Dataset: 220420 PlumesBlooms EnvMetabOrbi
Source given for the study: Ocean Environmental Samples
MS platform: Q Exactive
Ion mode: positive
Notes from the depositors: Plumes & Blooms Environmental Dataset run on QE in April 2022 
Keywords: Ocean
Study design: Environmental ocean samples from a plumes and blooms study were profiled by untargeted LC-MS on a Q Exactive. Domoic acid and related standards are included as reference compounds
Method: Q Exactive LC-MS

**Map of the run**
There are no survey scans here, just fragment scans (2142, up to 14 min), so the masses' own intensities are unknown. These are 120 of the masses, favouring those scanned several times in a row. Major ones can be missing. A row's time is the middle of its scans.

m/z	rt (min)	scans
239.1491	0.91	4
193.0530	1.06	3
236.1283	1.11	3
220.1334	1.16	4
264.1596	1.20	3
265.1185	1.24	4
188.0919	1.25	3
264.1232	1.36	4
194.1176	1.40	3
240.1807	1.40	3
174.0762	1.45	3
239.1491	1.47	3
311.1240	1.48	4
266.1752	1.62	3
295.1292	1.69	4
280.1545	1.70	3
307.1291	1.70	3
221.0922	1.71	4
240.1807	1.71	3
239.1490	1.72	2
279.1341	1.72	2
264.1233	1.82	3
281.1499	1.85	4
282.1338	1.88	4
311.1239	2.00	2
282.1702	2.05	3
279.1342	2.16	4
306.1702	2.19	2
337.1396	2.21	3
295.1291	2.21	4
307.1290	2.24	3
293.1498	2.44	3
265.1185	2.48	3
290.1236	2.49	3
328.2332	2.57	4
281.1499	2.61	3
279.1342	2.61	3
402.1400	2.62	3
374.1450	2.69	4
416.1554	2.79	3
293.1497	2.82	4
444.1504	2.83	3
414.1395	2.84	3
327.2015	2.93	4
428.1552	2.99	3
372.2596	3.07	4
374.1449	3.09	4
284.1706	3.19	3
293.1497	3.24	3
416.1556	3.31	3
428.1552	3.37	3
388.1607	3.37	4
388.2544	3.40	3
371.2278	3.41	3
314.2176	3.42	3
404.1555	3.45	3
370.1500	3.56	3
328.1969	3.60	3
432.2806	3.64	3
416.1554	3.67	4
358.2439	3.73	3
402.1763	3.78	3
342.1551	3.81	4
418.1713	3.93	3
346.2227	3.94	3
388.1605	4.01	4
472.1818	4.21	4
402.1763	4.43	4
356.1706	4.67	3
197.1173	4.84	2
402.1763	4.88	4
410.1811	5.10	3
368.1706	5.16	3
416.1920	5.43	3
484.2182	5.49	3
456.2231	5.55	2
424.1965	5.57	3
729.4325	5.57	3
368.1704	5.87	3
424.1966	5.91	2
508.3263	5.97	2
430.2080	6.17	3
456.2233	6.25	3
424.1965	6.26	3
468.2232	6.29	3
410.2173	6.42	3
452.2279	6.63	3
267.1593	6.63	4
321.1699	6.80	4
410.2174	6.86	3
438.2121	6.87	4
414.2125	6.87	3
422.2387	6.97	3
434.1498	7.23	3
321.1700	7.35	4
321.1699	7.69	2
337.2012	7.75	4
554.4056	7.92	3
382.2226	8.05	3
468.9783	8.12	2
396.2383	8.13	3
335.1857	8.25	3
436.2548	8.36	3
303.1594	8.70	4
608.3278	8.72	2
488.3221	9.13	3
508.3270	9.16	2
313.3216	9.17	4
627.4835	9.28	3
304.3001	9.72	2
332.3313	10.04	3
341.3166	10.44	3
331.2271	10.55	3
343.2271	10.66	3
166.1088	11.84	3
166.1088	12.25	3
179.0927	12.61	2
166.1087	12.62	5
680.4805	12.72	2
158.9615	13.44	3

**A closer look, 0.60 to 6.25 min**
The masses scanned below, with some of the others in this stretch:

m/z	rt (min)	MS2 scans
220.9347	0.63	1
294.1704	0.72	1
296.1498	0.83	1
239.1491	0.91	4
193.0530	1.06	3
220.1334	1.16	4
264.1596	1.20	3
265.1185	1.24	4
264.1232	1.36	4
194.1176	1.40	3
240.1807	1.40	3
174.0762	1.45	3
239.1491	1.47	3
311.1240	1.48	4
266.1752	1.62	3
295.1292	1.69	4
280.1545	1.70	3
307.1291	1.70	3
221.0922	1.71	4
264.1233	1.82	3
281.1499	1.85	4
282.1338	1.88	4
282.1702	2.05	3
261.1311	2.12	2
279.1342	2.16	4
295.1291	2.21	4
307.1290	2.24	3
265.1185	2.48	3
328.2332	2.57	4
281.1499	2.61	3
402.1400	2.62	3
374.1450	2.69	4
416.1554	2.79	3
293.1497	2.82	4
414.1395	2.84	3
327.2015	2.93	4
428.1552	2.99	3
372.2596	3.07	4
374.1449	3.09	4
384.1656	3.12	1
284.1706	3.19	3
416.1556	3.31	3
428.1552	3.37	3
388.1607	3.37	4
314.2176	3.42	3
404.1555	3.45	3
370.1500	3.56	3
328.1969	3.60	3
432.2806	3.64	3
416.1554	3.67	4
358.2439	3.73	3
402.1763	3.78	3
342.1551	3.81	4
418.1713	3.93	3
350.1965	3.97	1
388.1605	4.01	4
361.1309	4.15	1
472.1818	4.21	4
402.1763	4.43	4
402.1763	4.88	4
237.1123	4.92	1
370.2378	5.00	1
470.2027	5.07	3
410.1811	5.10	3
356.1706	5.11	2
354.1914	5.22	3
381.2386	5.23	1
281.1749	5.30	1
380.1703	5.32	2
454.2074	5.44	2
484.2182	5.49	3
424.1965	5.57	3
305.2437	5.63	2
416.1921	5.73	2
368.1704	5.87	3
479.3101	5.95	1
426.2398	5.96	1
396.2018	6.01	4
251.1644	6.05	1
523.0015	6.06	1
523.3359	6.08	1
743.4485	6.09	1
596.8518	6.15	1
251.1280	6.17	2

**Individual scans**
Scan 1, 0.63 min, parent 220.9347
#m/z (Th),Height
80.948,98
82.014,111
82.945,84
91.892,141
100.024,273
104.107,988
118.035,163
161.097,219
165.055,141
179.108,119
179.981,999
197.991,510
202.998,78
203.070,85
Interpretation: Losses from the precursor: C5H7NO3 to 91.892.

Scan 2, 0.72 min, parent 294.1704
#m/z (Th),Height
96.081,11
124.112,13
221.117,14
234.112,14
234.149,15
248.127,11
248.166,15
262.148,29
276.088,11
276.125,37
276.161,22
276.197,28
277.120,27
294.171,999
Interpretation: The ion is C16H24NO4+. A better scan would help confirm this.

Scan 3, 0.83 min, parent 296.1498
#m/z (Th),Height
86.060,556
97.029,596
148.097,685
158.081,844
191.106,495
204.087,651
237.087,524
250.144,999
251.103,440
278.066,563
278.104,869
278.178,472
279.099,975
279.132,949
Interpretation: Best ion formula, uncertain: C15H22NO5+. A better scan would help confirm this.
Peaks: 250.144 C14H20NO3+ (CH2O2 lost); 204.087 C8H14NO5+ (C7H8 lost); 191.106 C12H15O2+; 158.081 C7H12NO3+; 148.097 C6H14NO3+; 97.029 C5H5O2+; 86.060 C4H8NO+

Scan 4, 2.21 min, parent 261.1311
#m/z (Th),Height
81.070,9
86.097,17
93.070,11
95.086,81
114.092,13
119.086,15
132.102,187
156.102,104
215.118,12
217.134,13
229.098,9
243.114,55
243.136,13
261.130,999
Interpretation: The ion is C10H22NaO6+. This ion alone may not settle the call.

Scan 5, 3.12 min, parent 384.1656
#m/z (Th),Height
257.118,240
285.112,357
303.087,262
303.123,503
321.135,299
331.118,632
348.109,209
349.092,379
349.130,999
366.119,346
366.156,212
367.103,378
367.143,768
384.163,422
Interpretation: The ion is C18H26NO8+.
Peaks: 384.163 precursor; 366.156 C18H24NO7+ (H2O lost); 331.118 C18H19O6+ (2 H2O + NH3 lost); 303.123 C17H19O5+; 303.087 C16H15O6+; 285.112 C17H17O4+; 257.118 C16H17O3+

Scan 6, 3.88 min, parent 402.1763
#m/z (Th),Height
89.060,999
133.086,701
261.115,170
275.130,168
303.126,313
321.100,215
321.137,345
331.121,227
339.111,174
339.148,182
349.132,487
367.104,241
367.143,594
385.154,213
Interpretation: The ion is C18H28NO9+. A better scan would help confirm this.

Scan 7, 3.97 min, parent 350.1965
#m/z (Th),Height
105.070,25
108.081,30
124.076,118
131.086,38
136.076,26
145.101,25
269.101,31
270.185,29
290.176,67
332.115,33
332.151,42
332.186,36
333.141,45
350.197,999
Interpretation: Best ion formula, uncertain: C19H28NO5+.
Peaks: 350.197 precursor; 332.186 C19H26NO4+ (H2O lost); 290.176 C17H24NO3+ (C2H4O2 lost); 270.185 C18H24NO+ (CH4O4 lost); 145.101 C11H13+; 136.076 C8H10NO+; 131.086 C10H11+; 124.076 C7H10NO+; 108.081 C7H10N+; 105.070 C8H9+

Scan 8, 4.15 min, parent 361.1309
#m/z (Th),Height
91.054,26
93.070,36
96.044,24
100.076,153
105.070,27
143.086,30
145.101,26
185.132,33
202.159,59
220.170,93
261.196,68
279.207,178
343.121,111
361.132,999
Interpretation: Losses from the precursor: H2O to 343.121. Fragments with one fitting formula: 145.101 C11H13+, 143.086 C11H11+, 105.070 C8H9+, 100.076 C5H10NO+, 96.044 C5H6NO+, 93.070 C7H9+, 91.054 C7H7+.

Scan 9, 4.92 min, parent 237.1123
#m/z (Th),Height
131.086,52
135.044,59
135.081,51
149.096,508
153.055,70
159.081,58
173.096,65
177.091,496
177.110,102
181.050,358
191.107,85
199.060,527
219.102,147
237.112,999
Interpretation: The ion is C13H17O4+.
Peaks: 237.112 precursor; 219.102 C13H15O3+ (H2O lost); 191.107 C12H15O2+ (CH2O2 lost); 181.050 C9H9O4+ (C4H8 lost); 177.091 C11H13O2+ (C2H4O2 lost); 173.096 C12H13O+ (CH2O2 + H2O lost); 159.081 C11H11O+ (C2H6O3 lost); 153.055 C8H9O3+ (C5H8O lost); 149.096 C10H13O+ (C3H4O3 lost); 135.081 C9H11O+; 135.044 C8H7O2+; 131.086 C10H11+

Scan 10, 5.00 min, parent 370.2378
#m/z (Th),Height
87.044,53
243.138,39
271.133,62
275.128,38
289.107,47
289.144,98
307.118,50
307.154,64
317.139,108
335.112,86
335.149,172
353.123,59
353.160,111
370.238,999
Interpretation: Best ion formula, uncertain: C23H32NO3+.

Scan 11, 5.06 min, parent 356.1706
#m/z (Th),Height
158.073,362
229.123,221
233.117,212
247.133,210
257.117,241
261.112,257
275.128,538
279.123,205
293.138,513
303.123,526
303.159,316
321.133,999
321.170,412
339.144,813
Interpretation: C17H26NO7+; most likely C17H22O7 as [M+NH4]+. No structure assigned.
Peaks: 339.144 C17H23O7+ (NH3 lost); 321.133 C17H21O6+ (H2O + NH3 lost); 303.123 C17H19O5+ (2 H2O + NH3 lost); 293.138 C16H21O5+ (CH5NO2 lost); 279.123 C15H19O5+ (C2H7NO2 lost); 275.128 C16H19O4+; 261.112 C15H17O4+; 257.117 C16H17O3+; 247.133 C15H19O3+; 233.117 C14H17O3+; 229.123 C15H17O2+; 158.073 C11H10O+•

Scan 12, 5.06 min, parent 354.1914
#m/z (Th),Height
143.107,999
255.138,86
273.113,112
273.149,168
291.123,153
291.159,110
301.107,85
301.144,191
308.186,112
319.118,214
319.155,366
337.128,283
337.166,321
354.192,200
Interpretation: The ion is C18H28NO6+.
Peaks: 354.192 precursor; 337.166 C18H25O6+ (NH3 lost); 319.155 C18H23O5+ (H2O + NH3 lost); 308.186 C17H26NO4+ (CH2O2 lost); 301.144 C18H21O4+ (2 H2O + NH3 lost); 291.159 C17H23O4+ (CH5NO2 lost); 291.123 C16H19O5+; 273.149 C17H21O3+; 273.113 C16H17O4+; 255.138 C17H19O2+; 143.107 C8H15O2+

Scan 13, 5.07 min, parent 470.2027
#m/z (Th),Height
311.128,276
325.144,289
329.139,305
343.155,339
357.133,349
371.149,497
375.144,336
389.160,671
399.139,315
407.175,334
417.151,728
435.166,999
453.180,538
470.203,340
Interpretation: C22H32NO10+; most likely C22H28O10 as [M+NH4]+. No structure assigned.
Peaks: 470.203 precursor; 435.166 C22H27O9+ (H2O + NH3 lost); 389.160 C21H25O7+; 375.144 C20H23O7+; 371.149 C21H23O6+; 357.133 C20H21O6+; 343.155 C20H23O5+; 329.139 C19H21O5+; 325.144 C20H21O4+; 311.128 C19H19O4+

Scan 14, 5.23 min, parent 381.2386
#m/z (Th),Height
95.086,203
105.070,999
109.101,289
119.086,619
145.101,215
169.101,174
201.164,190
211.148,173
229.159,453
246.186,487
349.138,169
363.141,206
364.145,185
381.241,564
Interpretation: Formula candidates: C20H33N2O5+, score 0.46. Fragments with one fitting formula: 169.101 C13H13+, 145.101 C11H13+, 119.086 C9H11+, 109.101 C8H13+, 105.070 C8H9+, 95.086 C7H11+.

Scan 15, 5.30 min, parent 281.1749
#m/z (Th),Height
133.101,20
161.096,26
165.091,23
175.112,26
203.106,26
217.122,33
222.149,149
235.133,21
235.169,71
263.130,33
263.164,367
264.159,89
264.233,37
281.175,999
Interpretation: C16H25O4+; most likely C16H24O4 as [M+H]+. No structure assigned.
Peaks: 281.175 precursor; 263.164 C16H23O3+ (H2O lost); 235.169 C15H23O2+ (CH2O2 lost); 235.133 C14H19O3+ (C2H6O lost); 217.122 C14H17O2+; 203.106 C13H15O2+; 175.112 C12H15O+; 165.091 C10H13O2+; 161.096 C11H13O+; 133.101 C10H13+

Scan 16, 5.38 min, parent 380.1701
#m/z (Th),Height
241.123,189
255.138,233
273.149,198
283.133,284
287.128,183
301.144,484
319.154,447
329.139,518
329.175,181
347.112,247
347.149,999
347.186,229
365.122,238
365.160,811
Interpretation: Formula candidates: C19H26NO7+, score 0.53. Top candidate: [M+NH4]+ of C19H22O7. If C19H26NO7+: assigned product ions: 319.154 C18H23O5+, 301.144 C18H21O4+, 287.128 C17H19O4+, 283.133 C18H19O3+, 273.149 C17H21O3+, 255.138 C17H19O2+, 241.123 C16H17O2+.

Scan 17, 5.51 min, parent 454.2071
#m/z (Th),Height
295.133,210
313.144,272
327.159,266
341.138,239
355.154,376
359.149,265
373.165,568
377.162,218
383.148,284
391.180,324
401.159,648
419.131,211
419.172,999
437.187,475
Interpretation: C22H32NO9+; most likely C22H28O9 as [M+NH4]+. No structure assigned.
Peaks: 401.159 C22H25O7+ (2 H2O + NH3 lost); 373.165 C21H25O6+; 359.149 C20H23O6+; 355.154 C21H23O5+; 341.138 C20H21O5+; 327.159 C20H23O4+; 313.144 C19H21O4+; 295.133 C19H19O3+

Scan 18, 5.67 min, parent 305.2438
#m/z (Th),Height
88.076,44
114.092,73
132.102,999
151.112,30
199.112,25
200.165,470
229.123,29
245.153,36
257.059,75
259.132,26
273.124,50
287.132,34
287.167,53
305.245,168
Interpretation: Best ion formula, uncertain: C15H33N2O4+. This ion alone may not settle the call.
Peaks: 305.245 precursor; 200.165 C11H22NO2+; 132.102 C6H14NO2+; 114.092 C6H12NO+; 88.076 C4H10NO+

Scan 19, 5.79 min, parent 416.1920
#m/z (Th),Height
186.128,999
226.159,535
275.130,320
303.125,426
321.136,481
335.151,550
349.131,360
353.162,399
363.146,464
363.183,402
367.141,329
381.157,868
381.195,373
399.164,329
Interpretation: The ion is C19H30NO9+. A better scan would help confirm this.

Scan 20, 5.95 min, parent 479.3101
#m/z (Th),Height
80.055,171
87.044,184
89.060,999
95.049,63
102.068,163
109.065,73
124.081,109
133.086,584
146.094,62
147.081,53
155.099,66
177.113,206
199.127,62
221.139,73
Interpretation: Fragments with one fitting formula: 133.086 C6H13O3+, 109.065 C7H9O+, 95.049 C6H7O+, 89.060 C4H9O2+, 87.044 C4H7O2+. Possible markers: 133.086 (polyethylene glycol unit), 89.060 (polyethylene glycol unit).

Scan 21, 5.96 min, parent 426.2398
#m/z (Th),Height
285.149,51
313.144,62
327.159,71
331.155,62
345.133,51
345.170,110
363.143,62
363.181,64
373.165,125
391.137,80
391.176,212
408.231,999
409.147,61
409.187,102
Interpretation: Formula candidates: C22H37NO5P+, score 0.73. Top candidate: [M+H]+ of C22H36NO5P.

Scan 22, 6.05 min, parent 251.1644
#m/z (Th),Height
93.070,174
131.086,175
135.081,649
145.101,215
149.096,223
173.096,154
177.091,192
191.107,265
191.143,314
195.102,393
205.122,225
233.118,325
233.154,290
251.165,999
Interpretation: C15H23O3+; most likely C15H22O3 as [M+H]+. No structure assigned.
Peaks: 251.165 precursor; 233.154 C15H21O2+ (H2O lost); 205.122 C13H17O2+ (C2H6O lost); 195.102 C11H15O3+ (C4H8 lost); 191.143 C13H19O+ (C2H4O2 lost); 191.107 C12H15O2+ (C3H8O lost); 177.091 C11H13O2+ (C4H10O lost); 173.096 C12H13O+; 149.096 C10H13O+; 145.101 C11H13+; 135.081 C9H11O+; 131.086 C10H11+; 93.070 C7H9+

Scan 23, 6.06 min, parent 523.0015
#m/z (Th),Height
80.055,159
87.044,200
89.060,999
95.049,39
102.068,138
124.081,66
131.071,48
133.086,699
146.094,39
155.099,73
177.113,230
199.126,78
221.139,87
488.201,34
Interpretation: Fragments with one fitting formula: 133.086 C6H13O3+, 89.060 C4H9O2+, 87.044 C4H7O2+. Possible markers: 133.086 (polyethylene glycol unit), 89.060 (polyethylene glycol unit).

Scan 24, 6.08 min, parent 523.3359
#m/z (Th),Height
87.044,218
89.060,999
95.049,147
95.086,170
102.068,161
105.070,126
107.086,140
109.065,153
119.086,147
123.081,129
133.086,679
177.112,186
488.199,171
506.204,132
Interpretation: Formula candidates: C26H48N2NaO7+, score 0.24. Fragments with one fitting formula: 133.086 C6H13O3+, 123.081 C8H11O+, 119.086 C9H11+, 109.065 C7H9O+, 107.086 C8H11+, 105.070 C8H9+, 95.086 C7H11+, 95.049 C6H7O+, 89.060 C4H9O2+, 87.044 C4H7O2+. Possible markers: 133.086 (polyethylene glycol unit), 89.060 (polyethylene glycol unit).

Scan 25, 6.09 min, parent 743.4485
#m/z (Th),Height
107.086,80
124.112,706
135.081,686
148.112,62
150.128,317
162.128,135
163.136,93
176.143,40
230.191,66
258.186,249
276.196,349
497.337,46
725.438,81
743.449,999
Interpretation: Formula candidates: C41H63N2O10+, score 0.57. Top candidate: [M+H]+ of C41H62N2O10. If C41H63N2O10+: assigned product ions: 725.438 C41H61N2O9+, 497.337 C30H45N2O4+, 276.196 C17H26NO2+, 258.186 C17H24NO+, 230.191 C16H24N+, 176.143 C12H18N+, 162.128 C11H16N+, 150.128 C10H16N+, 148.112 C10H14N+, 135.081 C9H11O+, 124.112 C8H14N+, 107.086 C8H11+. Losses from the precursor: H2O to 725.438.

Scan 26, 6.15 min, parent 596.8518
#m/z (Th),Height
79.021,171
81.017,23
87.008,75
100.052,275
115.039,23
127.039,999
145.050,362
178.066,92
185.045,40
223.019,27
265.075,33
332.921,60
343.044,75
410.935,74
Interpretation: Fragments with one fitting formula: 145.050 C6H9O4+, 127.039 C6H7O3+, 87.008 C3H3O3+.

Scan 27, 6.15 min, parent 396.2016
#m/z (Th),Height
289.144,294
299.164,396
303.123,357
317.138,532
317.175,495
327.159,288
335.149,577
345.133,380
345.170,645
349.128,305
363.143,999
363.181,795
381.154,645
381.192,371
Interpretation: C20H30NO7+; most likely C20H26O7 as [M+NH4]+. No structure assigned.
Peaks: 335.149 C18H23O6+ (C2H7NO lost); 317.175 C19H25O4+ (CH5NO3 lost); 317.138 C18H21O5+; 303.123 C17H19O5+; 299.164 C19H23O3+; 289.144 C17H21O4+

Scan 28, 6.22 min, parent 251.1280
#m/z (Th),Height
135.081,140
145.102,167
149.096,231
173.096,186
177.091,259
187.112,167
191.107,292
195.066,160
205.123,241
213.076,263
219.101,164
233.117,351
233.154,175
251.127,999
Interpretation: C14H19O4+; most likely C14H18O4 as [M+H]+. No structure assigned.
Peaks: 251.127 precursor; 233.117 C14H17O3+ (H2O lost); 219.101 C13H15O3+ (CH4O lost); 205.123 C13H17O2+ (CH2O2 lost); 195.066 C10H11O4+ (C4H8 lost); 191.107 C12H15O2+ (C2H4O2 lost); 187.112 C13H15O+ (CH2O2 + H2O lost); 177.091 C11H13O2+ (C3H6O2 lost); 173.096 C12H13O+ (C2H6O3 lost); 149.096 C10H13O+; 145.102 C11H13+; 135.081 C9H11O+

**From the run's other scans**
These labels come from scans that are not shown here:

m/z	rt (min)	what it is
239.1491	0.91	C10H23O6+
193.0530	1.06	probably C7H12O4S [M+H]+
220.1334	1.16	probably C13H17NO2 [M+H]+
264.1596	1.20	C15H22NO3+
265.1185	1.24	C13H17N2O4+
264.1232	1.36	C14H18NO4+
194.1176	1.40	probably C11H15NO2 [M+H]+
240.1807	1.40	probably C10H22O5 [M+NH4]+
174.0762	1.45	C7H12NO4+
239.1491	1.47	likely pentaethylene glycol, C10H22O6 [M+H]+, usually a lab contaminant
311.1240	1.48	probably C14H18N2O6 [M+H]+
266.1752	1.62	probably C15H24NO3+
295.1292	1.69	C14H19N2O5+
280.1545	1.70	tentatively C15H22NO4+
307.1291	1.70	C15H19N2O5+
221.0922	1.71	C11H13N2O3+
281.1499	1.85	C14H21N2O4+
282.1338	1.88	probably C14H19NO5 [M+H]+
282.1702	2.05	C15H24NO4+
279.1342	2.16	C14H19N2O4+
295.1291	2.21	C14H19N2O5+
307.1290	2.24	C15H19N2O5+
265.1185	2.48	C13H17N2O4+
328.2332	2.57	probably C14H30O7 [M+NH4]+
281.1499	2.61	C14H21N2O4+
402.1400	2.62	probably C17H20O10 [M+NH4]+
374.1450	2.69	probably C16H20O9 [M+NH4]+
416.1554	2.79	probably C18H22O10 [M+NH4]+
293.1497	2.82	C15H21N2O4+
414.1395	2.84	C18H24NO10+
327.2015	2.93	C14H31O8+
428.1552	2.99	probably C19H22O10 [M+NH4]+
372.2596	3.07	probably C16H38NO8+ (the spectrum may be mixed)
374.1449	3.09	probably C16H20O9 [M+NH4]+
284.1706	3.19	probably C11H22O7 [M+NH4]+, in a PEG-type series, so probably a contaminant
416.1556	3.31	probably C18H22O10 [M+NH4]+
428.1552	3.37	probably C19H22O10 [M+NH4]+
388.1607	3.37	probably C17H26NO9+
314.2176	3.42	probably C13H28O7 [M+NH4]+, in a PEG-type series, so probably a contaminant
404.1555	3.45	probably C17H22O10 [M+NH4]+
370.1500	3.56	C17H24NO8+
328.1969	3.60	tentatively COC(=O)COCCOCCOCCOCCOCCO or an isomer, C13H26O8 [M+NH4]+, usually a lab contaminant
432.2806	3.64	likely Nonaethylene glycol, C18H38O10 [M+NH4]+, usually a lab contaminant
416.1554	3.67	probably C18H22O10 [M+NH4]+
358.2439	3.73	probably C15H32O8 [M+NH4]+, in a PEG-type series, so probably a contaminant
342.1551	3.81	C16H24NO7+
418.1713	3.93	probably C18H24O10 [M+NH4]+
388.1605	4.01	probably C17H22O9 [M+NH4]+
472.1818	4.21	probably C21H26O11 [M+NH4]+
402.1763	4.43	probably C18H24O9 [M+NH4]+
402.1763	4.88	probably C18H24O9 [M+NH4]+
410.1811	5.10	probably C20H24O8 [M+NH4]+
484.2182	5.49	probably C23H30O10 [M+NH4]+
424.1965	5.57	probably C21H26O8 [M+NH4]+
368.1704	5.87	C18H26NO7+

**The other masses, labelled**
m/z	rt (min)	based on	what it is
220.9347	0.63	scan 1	unknown
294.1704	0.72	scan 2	probably C16H24NO4+
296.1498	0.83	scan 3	tentatively C15H22NO5+
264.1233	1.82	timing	probably [M+H-H2O]+ of the molecule that gives 282.1338 (C14H19NO5)
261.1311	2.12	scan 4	probably C10H22NaO6+
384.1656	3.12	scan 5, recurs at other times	C18H26NO8+ (perhaps background, or a peak's tail)
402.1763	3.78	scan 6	probably C18H28NO9+
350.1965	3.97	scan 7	tentatively C19H28NO5+
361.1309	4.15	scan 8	unknown
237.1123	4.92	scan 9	C13H17O4+
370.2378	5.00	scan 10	tentatively C23H32NO3+
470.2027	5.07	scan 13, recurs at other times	probably C22H28O10 [M+NH4]+ (perhaps background, or a peak's tail)
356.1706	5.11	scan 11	probably C17H22O7 [M+NH4]+
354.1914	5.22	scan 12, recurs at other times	C18H28NO6+ (perhaps background, or a peak's tail)
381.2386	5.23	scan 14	unknown
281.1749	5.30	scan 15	probably C16H24O4 [M+H]+
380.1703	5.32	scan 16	unknown
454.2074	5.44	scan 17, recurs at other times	probably C22H28O9 [M+NH4]+ (perhaps background, or a peak's tail)
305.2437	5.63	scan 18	tentatively C15H33N2O4+
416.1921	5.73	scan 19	probably C19H30NO9+
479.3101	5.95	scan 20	unknown
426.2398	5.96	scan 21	unknown
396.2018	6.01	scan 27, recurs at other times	probably C20H26O7 [M+NH4]+ (perhaps background, or a peak's tail)
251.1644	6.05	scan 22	probably C15H22O3 [M+H]+
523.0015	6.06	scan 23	unknown
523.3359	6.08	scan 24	unknown
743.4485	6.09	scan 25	unknown
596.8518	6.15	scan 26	unknown
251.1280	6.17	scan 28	probably C14H18O4 [M+H]+

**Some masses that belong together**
- At 1.88 min, 2 masses probably come from one molecule, C14H19NO5: 282.1338 [M+H]+ and 264.1233 [M+H-H2O]+.